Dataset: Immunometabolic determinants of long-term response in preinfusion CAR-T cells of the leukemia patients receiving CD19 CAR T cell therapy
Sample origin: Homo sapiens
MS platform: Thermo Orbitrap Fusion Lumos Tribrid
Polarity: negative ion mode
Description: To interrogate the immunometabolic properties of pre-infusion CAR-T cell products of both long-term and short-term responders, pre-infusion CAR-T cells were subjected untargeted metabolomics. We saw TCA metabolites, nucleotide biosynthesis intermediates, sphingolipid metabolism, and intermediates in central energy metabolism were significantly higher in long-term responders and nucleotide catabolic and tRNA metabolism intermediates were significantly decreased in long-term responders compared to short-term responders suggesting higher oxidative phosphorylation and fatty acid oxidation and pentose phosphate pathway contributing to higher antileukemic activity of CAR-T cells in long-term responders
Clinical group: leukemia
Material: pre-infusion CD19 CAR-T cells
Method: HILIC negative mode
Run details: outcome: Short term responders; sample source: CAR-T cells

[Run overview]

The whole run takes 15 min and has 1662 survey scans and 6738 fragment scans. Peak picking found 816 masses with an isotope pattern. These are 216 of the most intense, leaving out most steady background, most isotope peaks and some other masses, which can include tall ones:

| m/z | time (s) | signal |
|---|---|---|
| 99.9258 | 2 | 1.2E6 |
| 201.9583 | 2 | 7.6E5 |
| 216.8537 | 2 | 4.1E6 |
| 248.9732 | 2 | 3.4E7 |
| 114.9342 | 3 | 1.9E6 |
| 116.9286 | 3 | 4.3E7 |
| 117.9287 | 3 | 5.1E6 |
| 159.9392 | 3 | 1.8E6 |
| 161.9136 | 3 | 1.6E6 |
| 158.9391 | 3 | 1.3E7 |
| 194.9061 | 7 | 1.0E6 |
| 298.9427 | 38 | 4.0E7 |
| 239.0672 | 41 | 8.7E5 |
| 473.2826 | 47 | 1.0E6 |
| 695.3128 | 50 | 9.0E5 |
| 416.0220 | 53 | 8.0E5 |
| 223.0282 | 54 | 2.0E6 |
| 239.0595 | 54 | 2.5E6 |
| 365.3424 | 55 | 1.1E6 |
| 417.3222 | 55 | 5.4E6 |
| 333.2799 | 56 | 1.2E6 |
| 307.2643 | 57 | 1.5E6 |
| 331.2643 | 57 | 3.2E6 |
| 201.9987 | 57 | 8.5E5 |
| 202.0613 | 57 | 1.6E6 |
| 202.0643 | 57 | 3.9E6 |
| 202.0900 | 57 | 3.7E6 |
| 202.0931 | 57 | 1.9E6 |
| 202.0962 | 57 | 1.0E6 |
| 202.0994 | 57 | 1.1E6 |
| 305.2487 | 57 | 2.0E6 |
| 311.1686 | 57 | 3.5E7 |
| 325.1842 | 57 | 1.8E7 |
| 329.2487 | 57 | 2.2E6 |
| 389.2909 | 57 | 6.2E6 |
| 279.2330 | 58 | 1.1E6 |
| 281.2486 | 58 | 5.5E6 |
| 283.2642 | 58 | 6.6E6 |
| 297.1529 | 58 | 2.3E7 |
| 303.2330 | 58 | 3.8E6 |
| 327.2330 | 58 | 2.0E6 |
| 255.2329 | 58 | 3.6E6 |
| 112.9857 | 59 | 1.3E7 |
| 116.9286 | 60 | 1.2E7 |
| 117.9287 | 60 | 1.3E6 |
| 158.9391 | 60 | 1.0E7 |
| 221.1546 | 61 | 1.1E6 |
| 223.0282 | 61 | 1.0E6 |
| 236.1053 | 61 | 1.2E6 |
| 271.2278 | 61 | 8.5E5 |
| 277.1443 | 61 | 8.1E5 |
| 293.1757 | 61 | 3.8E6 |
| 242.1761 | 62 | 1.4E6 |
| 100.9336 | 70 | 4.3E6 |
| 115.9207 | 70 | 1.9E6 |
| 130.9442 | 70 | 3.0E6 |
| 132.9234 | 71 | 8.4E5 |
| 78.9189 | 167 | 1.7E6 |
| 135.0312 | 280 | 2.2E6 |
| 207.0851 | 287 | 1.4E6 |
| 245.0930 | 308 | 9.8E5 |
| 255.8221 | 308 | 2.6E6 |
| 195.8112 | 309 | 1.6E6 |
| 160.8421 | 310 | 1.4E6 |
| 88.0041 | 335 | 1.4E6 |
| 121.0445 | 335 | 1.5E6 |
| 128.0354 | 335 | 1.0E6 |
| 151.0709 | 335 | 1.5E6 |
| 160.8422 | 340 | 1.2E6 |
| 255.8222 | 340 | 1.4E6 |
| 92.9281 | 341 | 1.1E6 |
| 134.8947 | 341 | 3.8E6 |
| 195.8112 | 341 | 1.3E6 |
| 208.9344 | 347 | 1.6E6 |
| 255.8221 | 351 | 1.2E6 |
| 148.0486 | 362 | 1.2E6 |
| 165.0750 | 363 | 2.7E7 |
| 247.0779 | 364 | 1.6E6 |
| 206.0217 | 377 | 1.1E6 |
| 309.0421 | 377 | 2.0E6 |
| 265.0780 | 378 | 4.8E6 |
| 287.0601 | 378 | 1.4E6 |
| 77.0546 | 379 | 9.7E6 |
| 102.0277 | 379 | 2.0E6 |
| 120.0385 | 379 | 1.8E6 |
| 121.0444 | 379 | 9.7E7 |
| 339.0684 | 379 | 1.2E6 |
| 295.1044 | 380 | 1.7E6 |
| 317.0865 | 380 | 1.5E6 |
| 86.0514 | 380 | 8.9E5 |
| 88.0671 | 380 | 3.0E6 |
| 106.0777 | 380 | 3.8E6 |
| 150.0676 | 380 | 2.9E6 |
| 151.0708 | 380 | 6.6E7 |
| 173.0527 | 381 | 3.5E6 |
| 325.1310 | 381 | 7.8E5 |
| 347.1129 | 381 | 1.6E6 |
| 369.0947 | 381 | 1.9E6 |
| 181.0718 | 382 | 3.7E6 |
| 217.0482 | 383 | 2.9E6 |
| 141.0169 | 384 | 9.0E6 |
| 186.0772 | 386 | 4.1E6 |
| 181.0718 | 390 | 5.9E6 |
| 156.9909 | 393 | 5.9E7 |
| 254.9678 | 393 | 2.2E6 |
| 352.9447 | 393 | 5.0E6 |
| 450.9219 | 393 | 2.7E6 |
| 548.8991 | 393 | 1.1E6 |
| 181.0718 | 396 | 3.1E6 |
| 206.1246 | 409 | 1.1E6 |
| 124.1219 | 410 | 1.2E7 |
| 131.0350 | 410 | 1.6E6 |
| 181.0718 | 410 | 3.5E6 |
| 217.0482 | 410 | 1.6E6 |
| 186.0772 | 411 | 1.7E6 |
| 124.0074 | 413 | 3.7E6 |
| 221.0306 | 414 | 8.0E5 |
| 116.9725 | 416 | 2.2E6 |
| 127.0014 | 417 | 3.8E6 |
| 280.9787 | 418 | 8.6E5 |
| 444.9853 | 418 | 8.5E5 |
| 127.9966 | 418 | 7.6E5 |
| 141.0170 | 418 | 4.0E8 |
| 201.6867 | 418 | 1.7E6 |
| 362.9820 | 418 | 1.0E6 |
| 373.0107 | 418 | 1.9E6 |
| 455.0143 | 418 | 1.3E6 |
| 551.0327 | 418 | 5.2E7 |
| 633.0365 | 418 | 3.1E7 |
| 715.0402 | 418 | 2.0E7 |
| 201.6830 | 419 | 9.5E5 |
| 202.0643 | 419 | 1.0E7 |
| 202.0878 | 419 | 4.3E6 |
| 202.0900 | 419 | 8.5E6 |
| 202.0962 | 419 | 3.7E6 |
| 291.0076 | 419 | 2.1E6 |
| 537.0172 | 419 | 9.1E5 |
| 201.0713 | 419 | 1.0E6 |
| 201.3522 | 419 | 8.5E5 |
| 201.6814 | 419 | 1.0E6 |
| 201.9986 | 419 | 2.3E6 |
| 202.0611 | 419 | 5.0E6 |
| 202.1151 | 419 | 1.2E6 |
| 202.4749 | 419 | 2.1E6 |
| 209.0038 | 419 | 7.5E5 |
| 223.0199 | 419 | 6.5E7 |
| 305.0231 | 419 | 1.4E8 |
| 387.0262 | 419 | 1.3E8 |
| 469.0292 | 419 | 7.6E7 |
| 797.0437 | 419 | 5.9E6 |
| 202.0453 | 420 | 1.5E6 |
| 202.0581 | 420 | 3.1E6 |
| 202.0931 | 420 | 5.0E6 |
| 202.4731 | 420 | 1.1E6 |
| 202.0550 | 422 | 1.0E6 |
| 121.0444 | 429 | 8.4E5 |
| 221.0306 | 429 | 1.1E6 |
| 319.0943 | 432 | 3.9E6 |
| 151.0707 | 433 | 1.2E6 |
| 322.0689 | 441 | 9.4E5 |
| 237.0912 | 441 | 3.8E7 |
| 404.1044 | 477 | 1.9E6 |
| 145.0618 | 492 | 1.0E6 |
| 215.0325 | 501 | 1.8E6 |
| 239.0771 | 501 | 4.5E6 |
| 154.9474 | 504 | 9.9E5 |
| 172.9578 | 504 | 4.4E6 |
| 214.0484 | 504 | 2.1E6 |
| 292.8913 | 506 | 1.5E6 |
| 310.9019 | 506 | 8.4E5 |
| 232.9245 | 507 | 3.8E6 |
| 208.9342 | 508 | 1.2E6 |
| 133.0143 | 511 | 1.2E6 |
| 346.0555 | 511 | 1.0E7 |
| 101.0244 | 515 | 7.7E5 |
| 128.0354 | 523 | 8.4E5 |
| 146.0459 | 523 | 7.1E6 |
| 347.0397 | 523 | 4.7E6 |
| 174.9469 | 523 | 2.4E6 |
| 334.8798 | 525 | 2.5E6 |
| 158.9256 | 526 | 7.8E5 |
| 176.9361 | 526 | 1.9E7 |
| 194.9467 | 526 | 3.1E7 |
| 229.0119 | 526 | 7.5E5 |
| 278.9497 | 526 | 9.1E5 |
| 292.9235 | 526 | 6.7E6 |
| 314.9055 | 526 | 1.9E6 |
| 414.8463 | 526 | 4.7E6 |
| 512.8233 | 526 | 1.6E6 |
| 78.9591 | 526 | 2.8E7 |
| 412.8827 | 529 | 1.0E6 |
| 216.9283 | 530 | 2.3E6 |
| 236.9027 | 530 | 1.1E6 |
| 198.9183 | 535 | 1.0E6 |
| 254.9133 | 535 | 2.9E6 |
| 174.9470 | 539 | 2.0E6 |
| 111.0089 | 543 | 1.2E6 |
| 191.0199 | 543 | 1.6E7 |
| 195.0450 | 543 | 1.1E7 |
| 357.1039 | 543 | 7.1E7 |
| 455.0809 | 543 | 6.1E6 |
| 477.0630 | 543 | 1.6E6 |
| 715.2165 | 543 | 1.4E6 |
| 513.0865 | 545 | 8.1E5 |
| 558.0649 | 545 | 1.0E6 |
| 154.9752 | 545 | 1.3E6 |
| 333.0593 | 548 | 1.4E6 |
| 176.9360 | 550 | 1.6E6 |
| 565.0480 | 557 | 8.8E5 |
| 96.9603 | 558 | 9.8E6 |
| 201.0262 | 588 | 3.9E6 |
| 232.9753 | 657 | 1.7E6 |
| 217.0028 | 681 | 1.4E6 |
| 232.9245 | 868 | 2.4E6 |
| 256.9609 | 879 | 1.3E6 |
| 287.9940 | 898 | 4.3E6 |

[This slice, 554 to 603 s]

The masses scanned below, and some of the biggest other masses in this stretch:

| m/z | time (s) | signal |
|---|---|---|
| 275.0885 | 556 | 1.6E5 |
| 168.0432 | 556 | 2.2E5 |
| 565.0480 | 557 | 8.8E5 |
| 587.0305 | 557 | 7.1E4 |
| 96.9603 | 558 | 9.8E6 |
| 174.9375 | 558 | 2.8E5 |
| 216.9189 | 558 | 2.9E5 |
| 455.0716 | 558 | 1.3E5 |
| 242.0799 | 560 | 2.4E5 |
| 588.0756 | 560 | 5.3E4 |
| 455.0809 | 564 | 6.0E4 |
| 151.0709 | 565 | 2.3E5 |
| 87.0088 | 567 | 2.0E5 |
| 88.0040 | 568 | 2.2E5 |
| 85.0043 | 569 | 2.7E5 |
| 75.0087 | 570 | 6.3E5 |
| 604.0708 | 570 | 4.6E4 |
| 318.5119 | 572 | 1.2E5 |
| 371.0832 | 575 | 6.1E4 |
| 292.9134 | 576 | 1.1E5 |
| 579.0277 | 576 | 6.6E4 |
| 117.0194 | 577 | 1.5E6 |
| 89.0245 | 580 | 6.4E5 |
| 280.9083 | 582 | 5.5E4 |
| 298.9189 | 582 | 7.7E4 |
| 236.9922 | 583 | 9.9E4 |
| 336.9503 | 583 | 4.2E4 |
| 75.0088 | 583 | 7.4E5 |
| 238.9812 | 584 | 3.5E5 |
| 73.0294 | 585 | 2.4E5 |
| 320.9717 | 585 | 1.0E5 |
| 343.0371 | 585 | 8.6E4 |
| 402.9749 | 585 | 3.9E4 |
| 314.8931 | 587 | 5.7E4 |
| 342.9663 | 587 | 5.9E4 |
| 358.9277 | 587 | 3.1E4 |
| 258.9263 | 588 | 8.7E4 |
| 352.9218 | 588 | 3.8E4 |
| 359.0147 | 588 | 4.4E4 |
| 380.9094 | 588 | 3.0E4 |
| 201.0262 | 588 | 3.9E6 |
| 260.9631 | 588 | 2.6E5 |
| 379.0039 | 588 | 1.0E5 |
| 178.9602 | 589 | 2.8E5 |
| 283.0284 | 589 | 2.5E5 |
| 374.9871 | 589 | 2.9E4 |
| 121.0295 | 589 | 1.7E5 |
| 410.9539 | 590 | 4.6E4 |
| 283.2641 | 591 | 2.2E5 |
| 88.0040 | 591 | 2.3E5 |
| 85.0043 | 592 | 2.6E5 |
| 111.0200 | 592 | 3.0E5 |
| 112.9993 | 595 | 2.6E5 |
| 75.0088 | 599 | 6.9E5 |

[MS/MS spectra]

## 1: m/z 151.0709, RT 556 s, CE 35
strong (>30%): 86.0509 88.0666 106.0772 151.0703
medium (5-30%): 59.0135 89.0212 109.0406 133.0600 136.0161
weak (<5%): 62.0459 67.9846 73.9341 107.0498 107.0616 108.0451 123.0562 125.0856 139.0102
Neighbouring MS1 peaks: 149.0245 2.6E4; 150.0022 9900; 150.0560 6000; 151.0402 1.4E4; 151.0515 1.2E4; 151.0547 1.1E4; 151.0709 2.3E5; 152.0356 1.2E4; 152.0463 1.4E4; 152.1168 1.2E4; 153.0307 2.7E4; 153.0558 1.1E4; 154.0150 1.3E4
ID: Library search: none. No formula scored well. Low-mass fragments fit 59.0135 C2H3O2-.

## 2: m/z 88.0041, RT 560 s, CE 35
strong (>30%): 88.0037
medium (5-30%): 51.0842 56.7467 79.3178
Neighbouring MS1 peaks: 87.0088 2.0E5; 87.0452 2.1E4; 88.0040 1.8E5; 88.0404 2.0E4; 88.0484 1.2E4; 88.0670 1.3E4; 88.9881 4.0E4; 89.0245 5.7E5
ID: Ion formula C2H2NO3-; adduct and structure open. This scan alone may not settle the call.

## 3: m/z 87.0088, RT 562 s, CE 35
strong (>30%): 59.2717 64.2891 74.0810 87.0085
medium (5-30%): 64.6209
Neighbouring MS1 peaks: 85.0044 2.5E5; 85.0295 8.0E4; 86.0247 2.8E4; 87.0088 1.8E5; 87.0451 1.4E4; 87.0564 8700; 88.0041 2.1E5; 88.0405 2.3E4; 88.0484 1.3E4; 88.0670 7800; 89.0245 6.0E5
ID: Ion formula C3H3O3-; adduct and structure open. This scan alone may not settle the call.

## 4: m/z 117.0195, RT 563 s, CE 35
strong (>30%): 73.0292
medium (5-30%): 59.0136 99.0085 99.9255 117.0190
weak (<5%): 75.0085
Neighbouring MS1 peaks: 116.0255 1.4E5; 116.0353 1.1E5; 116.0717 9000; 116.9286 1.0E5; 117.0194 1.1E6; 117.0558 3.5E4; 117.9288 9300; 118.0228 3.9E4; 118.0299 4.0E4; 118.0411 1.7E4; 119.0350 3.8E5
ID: Tentatively Succinic acid, O=C(O)CCC(=O)O (C4H6O4, [M-H]-).
Candidates for C4H6O4 [M-H]-, with the chance of each:
  Succinic acid, O=C(O)CCC(=O)O, p=0.63
  something else, p=0.37
Peak formulas, by exact mass:
  m/z 117.0190 precursor
  m/z 99.0085 C4H3O3- (loss of H2O)
  m/z 75.0085 C2H3O3- (loss of C2H2O)
  m/z 73.0292 C3H5O2- (loss of CO2)
  m/z 59.0136 C2H3O2- (loss of C2H2O2)

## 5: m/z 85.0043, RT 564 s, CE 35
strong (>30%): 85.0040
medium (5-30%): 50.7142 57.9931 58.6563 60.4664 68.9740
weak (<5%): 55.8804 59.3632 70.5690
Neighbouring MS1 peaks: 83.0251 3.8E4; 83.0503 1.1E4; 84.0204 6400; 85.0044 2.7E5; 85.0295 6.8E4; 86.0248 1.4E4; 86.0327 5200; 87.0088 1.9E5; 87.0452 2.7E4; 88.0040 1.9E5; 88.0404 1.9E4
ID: Likely formula C2H2N2O2 ([M-H]-, ion C2HN2O2-).

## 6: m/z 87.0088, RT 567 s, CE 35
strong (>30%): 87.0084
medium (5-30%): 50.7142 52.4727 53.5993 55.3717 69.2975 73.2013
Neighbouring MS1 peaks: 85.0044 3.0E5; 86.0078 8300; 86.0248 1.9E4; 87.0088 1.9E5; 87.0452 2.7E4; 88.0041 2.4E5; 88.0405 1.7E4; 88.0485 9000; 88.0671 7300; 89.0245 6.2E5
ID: Ion formula C3H3O3-; adduct and structure open. This scan alone may not settle the call.

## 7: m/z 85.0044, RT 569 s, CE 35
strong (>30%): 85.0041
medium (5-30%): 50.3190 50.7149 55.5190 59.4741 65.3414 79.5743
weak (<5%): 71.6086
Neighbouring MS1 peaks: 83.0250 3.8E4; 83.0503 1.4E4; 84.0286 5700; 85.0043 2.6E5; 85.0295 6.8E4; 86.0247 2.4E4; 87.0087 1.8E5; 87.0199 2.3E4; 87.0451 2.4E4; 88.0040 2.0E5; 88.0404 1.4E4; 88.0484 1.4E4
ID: Ion formula C2HN2O2-; adduct and structure open. This scan alone may not settle the call.

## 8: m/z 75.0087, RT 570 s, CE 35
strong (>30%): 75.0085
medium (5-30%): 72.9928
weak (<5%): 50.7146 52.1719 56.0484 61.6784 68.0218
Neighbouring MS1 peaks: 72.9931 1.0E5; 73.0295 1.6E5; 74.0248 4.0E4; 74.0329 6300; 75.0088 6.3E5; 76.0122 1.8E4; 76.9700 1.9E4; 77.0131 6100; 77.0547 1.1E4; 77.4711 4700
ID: Likely formula C2H4O3 ([M-H]-, ion C2H3O3-).

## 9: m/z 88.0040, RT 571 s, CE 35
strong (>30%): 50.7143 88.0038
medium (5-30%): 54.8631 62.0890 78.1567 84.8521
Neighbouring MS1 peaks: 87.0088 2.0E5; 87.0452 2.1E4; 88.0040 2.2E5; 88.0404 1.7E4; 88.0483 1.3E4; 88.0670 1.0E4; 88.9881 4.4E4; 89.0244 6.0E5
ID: Tentative composition C2H2NO3-. This scan alone may not settle the call.

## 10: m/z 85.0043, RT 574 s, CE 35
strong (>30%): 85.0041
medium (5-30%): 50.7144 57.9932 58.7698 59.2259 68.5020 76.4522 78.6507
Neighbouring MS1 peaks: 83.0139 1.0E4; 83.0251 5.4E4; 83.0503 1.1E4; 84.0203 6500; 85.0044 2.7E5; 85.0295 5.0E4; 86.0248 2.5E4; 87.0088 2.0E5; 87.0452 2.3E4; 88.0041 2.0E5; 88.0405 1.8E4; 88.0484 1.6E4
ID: Ion formula C2HN2O2-; adduct and structure open. This scan alone may not settle the call.

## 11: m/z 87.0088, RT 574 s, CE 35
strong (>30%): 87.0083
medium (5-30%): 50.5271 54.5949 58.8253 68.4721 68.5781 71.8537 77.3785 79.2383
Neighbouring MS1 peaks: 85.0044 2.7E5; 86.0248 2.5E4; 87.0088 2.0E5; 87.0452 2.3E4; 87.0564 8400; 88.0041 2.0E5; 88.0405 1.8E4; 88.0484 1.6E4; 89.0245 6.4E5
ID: Ion formula C3H3O3-; adduct and structure open. This scan alone may not settle the call. Much of the strong signal is not assigned to this ion.

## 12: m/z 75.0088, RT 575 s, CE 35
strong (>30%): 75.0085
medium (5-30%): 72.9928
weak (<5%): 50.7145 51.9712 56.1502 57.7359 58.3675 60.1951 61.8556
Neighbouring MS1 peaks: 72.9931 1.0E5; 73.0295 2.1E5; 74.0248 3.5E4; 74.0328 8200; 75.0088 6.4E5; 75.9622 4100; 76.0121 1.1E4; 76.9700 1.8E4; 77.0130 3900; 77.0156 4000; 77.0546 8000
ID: Ion formula C2H3O3-; adduct and structure open. This scan alone may not settle the call.

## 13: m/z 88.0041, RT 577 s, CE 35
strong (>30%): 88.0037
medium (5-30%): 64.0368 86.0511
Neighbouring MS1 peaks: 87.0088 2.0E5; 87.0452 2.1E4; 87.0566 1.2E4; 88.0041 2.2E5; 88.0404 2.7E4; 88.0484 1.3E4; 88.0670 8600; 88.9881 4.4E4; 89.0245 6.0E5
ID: Tentative composition C2H2NO3-. This scan alone may not settle the call.

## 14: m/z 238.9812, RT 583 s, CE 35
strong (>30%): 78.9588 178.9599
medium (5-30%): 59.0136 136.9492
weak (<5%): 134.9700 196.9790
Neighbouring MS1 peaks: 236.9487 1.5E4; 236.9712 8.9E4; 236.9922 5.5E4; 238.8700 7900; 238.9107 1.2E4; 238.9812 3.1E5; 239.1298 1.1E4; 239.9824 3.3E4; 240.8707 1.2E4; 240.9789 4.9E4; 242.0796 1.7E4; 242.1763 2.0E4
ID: Likely inorganic or metal-containing ion.

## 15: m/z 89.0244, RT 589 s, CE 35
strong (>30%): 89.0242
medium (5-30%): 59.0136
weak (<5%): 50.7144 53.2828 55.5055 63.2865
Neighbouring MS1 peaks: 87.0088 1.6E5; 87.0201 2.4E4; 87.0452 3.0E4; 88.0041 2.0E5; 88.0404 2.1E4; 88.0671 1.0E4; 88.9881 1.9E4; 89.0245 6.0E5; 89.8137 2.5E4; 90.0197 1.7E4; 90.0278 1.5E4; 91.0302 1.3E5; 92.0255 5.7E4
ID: Likely formula C3H6O3 ([M-H]-, ion C3H5O3-). This scan alone may not settle the call.
Candidates for C3H6O3 [M-H]-, with the chance of each:
  Dihydroxyacetone, O=C(CO)CO, p=0.32
  2-methyloxirane-2,3-diol, CC1(O)OC1O, p=0.09
  3-hydroxypropionic acid, O=C(O)CCO, p=0.08
  Methoxyacetic acid, COCC(=O)O, p=0.07
  something else, p=0.44
Peak formulas, by exact mass:
  m/z 89.0242 precursor
  m/z 59.0136 C2H3O2- (loss of CH2O)

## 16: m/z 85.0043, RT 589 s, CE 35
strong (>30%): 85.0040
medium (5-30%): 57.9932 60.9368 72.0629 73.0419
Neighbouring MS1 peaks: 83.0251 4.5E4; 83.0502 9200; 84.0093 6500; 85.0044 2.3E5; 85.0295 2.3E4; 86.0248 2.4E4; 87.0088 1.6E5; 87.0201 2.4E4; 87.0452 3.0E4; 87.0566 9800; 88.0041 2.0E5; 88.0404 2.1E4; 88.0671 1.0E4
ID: Likely formula C2H2N2O2 ([M-H]-, ion C2HN2O2-).

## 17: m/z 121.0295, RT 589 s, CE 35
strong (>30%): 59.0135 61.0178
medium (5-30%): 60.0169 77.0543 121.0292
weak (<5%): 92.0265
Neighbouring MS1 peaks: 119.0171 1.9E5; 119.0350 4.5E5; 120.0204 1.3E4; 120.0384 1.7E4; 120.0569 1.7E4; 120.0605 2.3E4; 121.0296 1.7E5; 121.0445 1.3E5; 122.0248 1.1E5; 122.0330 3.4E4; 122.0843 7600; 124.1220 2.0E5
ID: Likely formula C7H6O2 ([M-H]-, ion C7H5O2-).

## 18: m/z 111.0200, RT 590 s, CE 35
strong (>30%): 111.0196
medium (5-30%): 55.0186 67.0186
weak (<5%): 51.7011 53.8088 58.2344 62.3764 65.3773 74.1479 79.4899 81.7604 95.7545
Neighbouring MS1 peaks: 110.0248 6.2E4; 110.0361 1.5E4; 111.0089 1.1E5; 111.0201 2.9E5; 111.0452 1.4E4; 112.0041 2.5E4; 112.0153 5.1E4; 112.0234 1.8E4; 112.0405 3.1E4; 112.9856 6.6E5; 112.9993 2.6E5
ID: Ion formula C4H3N2O2-; adduct and structure open. This scan alone may not settle the call.

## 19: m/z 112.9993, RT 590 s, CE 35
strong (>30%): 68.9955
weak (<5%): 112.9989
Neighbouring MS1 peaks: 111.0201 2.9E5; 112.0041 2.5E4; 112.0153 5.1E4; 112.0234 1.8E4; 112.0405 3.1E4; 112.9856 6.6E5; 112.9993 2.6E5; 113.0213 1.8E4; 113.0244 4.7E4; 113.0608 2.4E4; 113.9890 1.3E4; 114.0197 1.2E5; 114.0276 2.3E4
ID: Tentative composition C3HN2O3-. This scan alone may not settle the call. Much of the strong signal is not assigned to this ion. The spectrum may be mixed.

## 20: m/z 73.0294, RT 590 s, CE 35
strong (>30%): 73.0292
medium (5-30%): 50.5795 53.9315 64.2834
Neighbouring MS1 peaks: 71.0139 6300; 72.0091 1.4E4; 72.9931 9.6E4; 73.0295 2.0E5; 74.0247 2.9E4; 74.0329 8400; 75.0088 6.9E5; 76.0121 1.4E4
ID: Ion formula C3H5O2-; adduct and structure open. Possibly formed in the source.

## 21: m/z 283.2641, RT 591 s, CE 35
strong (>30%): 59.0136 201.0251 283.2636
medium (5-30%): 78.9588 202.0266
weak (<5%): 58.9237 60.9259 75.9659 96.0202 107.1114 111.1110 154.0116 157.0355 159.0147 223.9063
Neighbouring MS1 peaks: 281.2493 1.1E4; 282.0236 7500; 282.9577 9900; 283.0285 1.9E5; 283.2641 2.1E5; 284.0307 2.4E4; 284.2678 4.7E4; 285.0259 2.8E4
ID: Tentative composition C18H35O2-. This scan alone may not settle the call.

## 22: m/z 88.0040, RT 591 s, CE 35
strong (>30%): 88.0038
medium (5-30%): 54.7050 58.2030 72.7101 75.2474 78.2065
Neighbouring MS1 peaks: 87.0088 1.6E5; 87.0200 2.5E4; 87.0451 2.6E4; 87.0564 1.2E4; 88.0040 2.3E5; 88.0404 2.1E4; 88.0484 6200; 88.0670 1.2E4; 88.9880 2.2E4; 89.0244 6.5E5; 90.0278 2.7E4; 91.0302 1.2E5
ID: Tentative composition C2H2NO3-. This scan alone may not settle the call.

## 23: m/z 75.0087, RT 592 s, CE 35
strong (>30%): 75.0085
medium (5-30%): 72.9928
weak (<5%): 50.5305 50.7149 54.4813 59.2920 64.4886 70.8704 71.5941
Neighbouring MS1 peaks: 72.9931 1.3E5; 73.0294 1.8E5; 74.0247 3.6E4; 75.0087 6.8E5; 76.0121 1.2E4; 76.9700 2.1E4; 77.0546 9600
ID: Ion formula C2H3O3-; adduct and structure open. This scan alone may not settle the call.

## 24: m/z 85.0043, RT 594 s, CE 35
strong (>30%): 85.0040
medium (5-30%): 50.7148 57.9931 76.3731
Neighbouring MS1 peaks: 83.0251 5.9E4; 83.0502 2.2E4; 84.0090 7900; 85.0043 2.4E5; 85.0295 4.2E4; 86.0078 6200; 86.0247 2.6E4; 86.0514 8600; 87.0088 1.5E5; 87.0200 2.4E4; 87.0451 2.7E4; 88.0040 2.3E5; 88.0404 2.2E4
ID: Ion formula C2HN2O2-; adduct and structure open. This scan alone may not settle the call.

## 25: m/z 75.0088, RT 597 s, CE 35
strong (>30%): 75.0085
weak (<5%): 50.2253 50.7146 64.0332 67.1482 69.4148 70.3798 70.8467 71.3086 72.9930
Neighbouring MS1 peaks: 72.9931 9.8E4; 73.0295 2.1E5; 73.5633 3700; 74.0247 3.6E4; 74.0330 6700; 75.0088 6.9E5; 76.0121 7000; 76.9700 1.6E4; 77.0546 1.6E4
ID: Ion formula C2H3O3-; adduct and structure open. This scan alone may not settle the call.

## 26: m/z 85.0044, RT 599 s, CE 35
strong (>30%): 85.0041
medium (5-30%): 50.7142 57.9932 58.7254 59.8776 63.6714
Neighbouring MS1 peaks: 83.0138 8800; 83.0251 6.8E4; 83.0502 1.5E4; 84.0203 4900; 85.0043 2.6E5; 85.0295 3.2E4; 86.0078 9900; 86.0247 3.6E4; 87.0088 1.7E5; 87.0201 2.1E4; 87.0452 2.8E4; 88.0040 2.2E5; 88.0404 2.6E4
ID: Ion formula C2HN2O2-; adduct and structure open. This scan alone may not settle the call.

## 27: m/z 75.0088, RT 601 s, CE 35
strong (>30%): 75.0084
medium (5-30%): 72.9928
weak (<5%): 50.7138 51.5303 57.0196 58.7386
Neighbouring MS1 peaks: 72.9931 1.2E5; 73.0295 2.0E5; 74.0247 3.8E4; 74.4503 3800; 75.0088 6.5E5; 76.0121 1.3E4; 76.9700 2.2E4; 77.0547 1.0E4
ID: Ion formula C2H3O3-; adduct and structure open. This scan alone may not settle the call.

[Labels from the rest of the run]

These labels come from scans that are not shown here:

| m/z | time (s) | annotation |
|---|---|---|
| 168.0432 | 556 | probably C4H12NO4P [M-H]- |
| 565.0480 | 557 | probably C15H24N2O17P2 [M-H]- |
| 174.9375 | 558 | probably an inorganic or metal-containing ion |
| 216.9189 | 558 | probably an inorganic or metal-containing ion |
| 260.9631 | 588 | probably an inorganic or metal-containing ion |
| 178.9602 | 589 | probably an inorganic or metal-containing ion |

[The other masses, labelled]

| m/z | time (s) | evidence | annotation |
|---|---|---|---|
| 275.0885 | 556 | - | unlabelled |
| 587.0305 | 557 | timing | probably [M+Na-2H]- of the molecule that gives 565.0480 (C15H24N2O17P2) |
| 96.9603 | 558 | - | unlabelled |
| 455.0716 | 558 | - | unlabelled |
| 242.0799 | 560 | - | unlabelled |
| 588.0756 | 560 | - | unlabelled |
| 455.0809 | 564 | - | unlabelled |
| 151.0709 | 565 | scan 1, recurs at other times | unlabelled (perhaps background, or a peak's tail) |
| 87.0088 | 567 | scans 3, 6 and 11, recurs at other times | probably C3H3O3- (perhaps background, or a peak's tail) |
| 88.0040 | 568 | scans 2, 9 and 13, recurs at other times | probably C2H2NO3- (perhaps background, or a peak's tail) |
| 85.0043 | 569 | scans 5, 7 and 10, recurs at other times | probably C2H2N2O2 [M-H]- (perhaps background, or a peak's tail) |
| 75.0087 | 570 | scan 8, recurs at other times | probably C2H4O3 [M-H]- (perhaps background, or a peak's tail) |
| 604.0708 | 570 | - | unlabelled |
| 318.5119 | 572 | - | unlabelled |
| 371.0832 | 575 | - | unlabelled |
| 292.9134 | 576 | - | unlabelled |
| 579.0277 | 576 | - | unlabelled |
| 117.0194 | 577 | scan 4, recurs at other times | tentatively Succinic acid, C4H6O4 [M-H]- (perhaps background, or a peak's tail) |
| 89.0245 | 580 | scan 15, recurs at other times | probably C3H6O3 [M-H]- (perhaps background, or a peak's tail) |
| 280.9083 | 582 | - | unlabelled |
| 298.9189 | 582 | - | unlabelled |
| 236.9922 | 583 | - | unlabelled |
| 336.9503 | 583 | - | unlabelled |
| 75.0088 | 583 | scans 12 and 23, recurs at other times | probably C2H3O3- (perhaps background, or a peak's tail) |
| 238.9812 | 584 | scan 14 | probably an inorganic or metal-containing ion |
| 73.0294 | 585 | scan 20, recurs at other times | probably C3H5O2- (perhaps background, or a peak's tail) |
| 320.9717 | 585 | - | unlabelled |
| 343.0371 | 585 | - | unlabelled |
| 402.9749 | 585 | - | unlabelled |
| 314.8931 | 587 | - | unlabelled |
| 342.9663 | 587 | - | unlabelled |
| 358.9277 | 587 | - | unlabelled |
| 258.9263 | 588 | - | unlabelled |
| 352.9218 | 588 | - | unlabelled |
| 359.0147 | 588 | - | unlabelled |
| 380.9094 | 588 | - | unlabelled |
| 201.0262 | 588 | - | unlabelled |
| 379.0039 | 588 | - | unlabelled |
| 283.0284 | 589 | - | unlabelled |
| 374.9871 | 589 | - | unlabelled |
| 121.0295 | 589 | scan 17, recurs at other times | probably C7H6O2 [M-H]- (perhaps background, or a peak's tail) |
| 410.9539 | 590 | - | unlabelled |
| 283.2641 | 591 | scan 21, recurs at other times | tentatively C18H35O2- (perhaps background, or a peak's tail) |
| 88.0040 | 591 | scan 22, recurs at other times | tentatively C2H2NO3- (perhaps background, or a peak's tail) |
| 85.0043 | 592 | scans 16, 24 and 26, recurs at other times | probably C2H2N2O2 [M-H]- (perhaps background, or a peak's tail) |
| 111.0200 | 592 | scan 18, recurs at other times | probably C4H3N2O2- (perhaps background, or a peak's tail) |
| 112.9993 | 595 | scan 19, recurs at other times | tentatively C3HN2O3- (the spectrum may be mixed) (perhaps background, or a peak's tail) |
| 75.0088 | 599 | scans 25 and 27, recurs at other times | probably C2H3O3- (perhaps background, or a peak's tail) |

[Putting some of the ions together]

- At 557 s, 2 masses probably come from one molecule, C15H24N2O17P2: 565.0480 [M-H]- and 587.0305 [M+Na-2H]-.